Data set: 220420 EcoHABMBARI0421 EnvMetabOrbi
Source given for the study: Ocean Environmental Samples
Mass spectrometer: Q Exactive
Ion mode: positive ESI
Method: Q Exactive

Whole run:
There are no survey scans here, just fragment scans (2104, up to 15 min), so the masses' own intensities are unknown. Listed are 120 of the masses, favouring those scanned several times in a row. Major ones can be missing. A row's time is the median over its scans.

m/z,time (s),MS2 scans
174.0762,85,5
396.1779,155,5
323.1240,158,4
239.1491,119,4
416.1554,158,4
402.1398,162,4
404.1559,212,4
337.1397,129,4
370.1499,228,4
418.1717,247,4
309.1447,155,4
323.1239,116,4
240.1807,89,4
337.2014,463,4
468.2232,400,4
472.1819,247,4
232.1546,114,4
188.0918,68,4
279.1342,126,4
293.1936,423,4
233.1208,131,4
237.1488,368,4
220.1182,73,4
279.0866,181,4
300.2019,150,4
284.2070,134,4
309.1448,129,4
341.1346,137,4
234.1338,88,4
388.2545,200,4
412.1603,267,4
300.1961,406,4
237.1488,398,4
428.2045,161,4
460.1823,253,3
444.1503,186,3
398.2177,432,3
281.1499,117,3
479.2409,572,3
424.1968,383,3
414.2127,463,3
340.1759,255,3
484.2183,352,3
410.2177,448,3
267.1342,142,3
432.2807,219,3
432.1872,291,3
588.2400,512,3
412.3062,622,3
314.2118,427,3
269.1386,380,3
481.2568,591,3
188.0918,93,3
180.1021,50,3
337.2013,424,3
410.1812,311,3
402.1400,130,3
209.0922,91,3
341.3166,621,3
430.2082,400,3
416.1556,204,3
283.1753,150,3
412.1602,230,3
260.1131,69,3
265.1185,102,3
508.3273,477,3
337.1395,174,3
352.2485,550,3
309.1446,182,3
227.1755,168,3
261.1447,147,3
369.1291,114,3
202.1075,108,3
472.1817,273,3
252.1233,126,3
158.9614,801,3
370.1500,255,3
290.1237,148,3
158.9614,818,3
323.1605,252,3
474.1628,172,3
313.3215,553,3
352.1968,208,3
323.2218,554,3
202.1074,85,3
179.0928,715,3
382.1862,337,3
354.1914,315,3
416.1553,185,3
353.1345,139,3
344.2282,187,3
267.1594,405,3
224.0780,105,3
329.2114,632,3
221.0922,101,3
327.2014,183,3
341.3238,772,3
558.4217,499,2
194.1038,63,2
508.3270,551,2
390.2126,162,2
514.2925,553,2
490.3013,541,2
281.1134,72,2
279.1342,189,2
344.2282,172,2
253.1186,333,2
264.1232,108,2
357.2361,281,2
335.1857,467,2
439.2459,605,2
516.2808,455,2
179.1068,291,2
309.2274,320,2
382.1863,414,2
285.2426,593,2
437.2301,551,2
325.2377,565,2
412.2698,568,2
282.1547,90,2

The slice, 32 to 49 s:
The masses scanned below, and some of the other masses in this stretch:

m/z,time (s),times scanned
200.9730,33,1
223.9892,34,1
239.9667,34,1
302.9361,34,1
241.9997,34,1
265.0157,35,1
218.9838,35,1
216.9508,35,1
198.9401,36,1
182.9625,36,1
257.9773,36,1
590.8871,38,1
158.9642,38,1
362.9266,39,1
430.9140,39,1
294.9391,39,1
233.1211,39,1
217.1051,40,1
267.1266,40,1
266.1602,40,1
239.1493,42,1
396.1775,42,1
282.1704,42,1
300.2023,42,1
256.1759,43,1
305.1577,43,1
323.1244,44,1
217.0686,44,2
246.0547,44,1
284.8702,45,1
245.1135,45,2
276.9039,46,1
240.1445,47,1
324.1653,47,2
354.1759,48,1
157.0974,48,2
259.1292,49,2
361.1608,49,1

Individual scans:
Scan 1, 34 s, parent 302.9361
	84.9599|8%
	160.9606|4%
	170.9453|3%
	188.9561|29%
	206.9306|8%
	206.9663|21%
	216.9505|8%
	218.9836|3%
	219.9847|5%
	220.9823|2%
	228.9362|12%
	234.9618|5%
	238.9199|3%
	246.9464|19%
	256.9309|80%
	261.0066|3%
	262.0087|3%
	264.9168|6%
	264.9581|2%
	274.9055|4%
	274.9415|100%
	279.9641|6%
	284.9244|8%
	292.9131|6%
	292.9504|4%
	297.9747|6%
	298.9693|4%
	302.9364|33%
Likely inorganic or metal-containing ion. Estimated probability 0.80.

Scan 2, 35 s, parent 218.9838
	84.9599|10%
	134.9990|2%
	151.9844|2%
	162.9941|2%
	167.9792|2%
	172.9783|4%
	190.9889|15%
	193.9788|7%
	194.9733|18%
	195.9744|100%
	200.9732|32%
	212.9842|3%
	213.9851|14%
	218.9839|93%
Likely inorganic or metal-containing ion. Estimated probability 0.80.

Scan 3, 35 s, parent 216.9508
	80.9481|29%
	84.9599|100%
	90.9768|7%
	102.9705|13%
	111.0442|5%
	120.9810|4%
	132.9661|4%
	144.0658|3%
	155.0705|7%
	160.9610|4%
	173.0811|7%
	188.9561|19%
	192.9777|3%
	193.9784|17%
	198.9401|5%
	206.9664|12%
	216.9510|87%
Likely inorganic or metal-containing ion. Estimated probability 0.80.

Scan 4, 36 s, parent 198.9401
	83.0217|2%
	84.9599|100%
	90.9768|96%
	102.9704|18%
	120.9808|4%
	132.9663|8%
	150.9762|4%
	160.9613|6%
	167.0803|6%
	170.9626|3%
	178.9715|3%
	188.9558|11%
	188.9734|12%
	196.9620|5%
Likely inorganic or metal-containing ion. Estimated probability 0.80.

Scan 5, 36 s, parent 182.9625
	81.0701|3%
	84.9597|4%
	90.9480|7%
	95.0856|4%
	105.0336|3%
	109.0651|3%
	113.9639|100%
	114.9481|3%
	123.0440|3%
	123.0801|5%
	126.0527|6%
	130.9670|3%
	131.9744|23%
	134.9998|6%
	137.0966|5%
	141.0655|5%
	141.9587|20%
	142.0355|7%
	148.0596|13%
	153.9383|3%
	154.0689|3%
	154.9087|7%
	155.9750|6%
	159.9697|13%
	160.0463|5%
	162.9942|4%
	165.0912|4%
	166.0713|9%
Likely inorganic or metal-containing ion. Estimated probability 0.80.

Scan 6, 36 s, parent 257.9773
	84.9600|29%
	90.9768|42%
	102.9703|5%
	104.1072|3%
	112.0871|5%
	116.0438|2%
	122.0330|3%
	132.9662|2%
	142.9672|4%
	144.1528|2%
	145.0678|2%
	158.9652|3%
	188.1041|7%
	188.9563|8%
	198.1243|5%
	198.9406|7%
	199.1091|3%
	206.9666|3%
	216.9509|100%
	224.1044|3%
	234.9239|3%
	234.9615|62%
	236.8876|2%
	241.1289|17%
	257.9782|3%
Likely inorganic or metal-containing ion. Estimated probability 0.80.

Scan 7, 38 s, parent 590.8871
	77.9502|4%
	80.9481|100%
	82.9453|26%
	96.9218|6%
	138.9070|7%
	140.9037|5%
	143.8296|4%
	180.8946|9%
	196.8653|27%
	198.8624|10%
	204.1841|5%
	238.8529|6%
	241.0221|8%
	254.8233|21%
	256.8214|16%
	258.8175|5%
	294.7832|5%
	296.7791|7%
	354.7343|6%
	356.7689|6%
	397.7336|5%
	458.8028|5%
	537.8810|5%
Likely inorganic or metal-containing ion. Estimated probability 0.80.

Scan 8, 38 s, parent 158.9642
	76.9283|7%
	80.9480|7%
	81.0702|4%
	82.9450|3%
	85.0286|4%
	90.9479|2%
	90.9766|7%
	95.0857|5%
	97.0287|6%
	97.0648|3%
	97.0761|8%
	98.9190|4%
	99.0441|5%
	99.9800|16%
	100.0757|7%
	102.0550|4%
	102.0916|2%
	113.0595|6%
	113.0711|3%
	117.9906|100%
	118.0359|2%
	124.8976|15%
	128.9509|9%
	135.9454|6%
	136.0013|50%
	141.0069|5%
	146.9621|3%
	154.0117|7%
No confident formula. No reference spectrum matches.

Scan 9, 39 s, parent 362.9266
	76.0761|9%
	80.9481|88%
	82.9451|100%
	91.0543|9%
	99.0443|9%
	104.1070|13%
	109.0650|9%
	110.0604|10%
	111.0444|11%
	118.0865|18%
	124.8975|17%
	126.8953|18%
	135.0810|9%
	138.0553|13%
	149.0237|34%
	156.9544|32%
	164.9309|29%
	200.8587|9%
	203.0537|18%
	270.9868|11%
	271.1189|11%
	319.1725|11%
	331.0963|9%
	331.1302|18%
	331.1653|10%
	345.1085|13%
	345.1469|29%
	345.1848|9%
Likely salt cluster ion. A better scan would help confirm this. Estimated probability 0.78.

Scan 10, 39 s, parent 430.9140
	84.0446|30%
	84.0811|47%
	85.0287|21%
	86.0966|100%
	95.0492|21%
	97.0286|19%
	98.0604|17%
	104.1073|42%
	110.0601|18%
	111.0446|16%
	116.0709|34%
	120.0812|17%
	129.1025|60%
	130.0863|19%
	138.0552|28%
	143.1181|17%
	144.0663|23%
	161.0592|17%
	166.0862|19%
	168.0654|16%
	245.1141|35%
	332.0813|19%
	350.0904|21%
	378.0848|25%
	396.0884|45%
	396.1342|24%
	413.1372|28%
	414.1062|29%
Likely salt cluster ion. A better scan would help confirm this. Estimated probability 0.78.

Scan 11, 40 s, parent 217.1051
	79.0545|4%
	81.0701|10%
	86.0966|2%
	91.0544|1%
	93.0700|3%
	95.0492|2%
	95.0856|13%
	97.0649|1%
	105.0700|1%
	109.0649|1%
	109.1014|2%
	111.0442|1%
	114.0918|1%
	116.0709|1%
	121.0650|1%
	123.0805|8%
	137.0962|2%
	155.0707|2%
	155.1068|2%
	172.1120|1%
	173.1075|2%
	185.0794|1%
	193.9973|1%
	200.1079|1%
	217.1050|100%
Fragments with one fitting formula: 109.0649 C7H9O+, 93.0700 C7H9+, 91.0544 C7H7+, 86.0966 C5H12N+, 81.0701 C6H9+, 79.0545 C6H7+. No confident formula. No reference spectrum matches.

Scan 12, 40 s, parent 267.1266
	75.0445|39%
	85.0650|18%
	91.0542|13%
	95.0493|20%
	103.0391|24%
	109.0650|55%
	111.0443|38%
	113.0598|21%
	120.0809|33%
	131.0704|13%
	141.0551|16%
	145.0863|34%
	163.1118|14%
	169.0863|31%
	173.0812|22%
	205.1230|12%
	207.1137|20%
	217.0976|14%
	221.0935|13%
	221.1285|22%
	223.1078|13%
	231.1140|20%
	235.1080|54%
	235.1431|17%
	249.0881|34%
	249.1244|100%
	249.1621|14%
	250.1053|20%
Fragments with one fitting formula: 163.1118 C11H15O+, 145.0863 C7H13O3+, 131.0704 C6H11O3+, 120.0809 C8H10N+, 109.0650 C7H9O+, 103.0391 C4H7O3+, 95.0493 C6H7O+, 91.0542 C7H7+, 85.0650 C5H9O+, 75.0445 C3H7O2+. No confident formula. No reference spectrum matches.

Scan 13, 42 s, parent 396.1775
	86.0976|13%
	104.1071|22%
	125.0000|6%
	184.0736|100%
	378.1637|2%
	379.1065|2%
A weak lead: LPC 8:2;O, C16H30NO8P, [M+H]+. Estimated probability 0.78.
Peak formulas, by exact mass: m/z 184.0736 C5H15NO4P+ | m/z 125.0000 C2H6O4P+ | m/z 104.1071 C5H14NO+

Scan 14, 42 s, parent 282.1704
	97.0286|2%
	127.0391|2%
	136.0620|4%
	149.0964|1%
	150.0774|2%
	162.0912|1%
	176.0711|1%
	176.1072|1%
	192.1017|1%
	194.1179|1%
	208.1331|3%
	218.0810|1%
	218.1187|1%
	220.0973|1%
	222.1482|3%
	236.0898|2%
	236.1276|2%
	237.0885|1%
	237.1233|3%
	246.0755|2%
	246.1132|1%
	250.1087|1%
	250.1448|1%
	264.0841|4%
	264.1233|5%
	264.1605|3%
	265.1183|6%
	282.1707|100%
Ion formula probably C15H24NO4+.

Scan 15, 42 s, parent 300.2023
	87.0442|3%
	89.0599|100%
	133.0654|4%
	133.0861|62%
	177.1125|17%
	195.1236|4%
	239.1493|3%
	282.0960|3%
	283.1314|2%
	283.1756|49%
Best structure, with high confidence: Hexaethylene glycol, OCCOCCOCCOCCOCCOCCO (C12H26O7, [M+NH4]+). Estimated probability 0.94. Likely class: Organooxygen compounds.
Peak formulas, by exact mass: m/z 283.1756 C12H27O7+ | m/z 133.0861 C6H13O3+ (*CCOCCOCCO) | m/z 89.0599 C4H9O2+ (*CCOCCO)
Chance of each structure for C12H26O7 [M+NH4]+: Hexaethylene glycol, OCCOCCOCCOCCOCCOCCO 0.94 | none of these 0.06

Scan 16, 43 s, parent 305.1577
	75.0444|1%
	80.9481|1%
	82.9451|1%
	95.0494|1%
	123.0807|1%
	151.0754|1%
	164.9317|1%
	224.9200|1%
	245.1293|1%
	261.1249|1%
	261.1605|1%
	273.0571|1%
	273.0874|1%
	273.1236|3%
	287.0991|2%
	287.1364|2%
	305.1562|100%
Comes out with scan 15, and together they fit one molecule, C12H26O7, as [M+NH4]+ there and [M+Na]+ here. The ion is then C12H26NaO7+.

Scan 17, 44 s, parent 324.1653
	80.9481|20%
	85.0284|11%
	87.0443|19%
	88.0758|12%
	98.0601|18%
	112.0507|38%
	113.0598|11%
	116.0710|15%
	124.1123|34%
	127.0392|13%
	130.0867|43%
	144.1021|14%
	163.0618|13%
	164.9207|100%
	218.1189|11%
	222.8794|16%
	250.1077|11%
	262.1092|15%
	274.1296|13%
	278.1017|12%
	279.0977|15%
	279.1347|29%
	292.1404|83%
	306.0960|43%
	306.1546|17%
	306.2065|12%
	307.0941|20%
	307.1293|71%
The ion is C13H26NO8+. A better scan would help confirm this.

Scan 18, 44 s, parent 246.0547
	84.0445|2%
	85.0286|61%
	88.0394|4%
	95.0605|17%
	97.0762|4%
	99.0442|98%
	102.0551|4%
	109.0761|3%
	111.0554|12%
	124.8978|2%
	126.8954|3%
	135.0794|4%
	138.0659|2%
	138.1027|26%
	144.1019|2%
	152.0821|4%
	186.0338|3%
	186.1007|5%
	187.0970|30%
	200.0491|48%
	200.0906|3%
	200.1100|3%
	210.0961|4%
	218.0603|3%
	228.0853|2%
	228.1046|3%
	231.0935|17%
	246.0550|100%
Ion formula probably C8H12N3O4S+. Estimated probability 0.52.
Peak formulas, by exact mass: m/z 246.0550 precursor | m/z 200.0491 C7H10N3O2S+ | m/z 138.1027 C7H12N3+ | m/z 111.0554 C5H7N2O+ | m/z 99.0442 C5H7O2+ | m/z 97.0762 C5H9N2+ | m/z 95.0605 C5H7N2+ | m/z 85.0286 C4H5O2+

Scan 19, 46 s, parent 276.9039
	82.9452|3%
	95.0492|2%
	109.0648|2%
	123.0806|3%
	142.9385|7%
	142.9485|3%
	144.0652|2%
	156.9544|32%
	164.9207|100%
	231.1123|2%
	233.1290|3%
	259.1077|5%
Likely inorganic or metal-containing ion. Estimated probability 0.80.

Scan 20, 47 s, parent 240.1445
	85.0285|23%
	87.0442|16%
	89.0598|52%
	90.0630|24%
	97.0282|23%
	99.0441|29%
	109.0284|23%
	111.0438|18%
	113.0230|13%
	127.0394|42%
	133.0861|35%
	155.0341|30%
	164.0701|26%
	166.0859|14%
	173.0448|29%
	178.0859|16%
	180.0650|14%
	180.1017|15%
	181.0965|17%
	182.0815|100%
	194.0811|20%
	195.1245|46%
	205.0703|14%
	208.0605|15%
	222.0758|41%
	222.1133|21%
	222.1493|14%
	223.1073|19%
Ion formula probably C9H22NO6+. This spectrum alone may not be enough to confirm it.

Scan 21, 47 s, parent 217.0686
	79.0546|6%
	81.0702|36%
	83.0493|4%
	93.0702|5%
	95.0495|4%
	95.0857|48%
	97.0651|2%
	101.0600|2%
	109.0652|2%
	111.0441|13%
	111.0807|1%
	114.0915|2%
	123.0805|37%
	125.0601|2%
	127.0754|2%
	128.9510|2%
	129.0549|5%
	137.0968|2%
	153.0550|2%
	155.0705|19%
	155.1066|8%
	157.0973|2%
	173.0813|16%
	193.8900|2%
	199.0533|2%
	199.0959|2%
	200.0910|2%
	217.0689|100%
Ion formula probably C7H14NaO6+. Estimated probability 0.88.
Peak formulas, by exact mass: m/z 217.0689 precursor | m/z 129.0549 C6H9O3+ | m/z 111.0441 C6H7O2+ | m/z 95.0495 C6H7O+ | m/z 83.0493 C5H7O+ | m/z 81.0702 C6H9+ | m/z 79.0546 C6H7+

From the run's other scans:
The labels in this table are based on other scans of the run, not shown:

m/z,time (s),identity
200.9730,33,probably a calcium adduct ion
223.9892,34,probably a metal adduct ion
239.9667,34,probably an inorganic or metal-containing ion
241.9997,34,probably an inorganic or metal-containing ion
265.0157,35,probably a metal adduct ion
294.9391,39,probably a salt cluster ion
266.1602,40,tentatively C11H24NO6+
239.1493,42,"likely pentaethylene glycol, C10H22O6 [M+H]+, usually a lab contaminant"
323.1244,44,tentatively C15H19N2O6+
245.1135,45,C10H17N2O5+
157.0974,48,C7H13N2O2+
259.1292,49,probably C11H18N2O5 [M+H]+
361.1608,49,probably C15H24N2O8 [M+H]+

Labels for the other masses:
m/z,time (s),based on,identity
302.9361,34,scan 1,probably an inorganic or metal-containing ion
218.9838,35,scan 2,probably an inorganic or metal-containing ion
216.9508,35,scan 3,probably an inorganic or metal-containing ion
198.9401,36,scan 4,probably an inorganic or metal-containing ion
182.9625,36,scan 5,probably an inorganic or metal-containing ion
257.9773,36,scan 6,probably an inorganic or metal-containing ion
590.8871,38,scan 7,probably an inorganic or metal-containing ion
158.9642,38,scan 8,no label
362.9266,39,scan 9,probably a salt cluster ion
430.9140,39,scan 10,probably a salt cluster ion
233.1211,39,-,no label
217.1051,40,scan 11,no label
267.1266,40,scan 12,no label
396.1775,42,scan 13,"tentatively LPC 8:2;O, C16H30NO8P [M+H]+"
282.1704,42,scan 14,tentatively C15H24NO4+
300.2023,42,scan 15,"Hexaethylene glycol, C12H26O7 [M+NH4]+, usually a lab contaminant"
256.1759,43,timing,"probably [M+NH4]+ of the molecule that gives 239.1493 (likely pentaethylene glycol), usually a lab contaminant"
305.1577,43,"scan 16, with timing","probably [M+Na]+ of the molecule that gives 300.2023 (Hexaethylene glycol), usually a lab contaminant"
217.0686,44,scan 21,tentatively C7H14NaO6+
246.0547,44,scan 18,tentatively C8H12N3O4S+
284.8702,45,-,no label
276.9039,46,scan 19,probably an inorganic or metal-containing ion
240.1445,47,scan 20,tentatively C9H22NO6+
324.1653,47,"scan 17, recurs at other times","probably C13H26NO8+ (perhaps background, or a peak's tail)"
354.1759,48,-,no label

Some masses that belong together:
- At 42 s, 2 masses probably come from one molecule, likely pentaethylene glycol (C10H22O6), usually a lab contaminant: 239.1493 [M+H]+ and 256.1759 [M+NH4]+.
- At 42 s, 2 masses probably come from one molecule, Hexaethylene glycol (C12H26O7), usually a lab contaminant: 300.2023 [M+NH4]+ and 305.1577 [M+Na]+.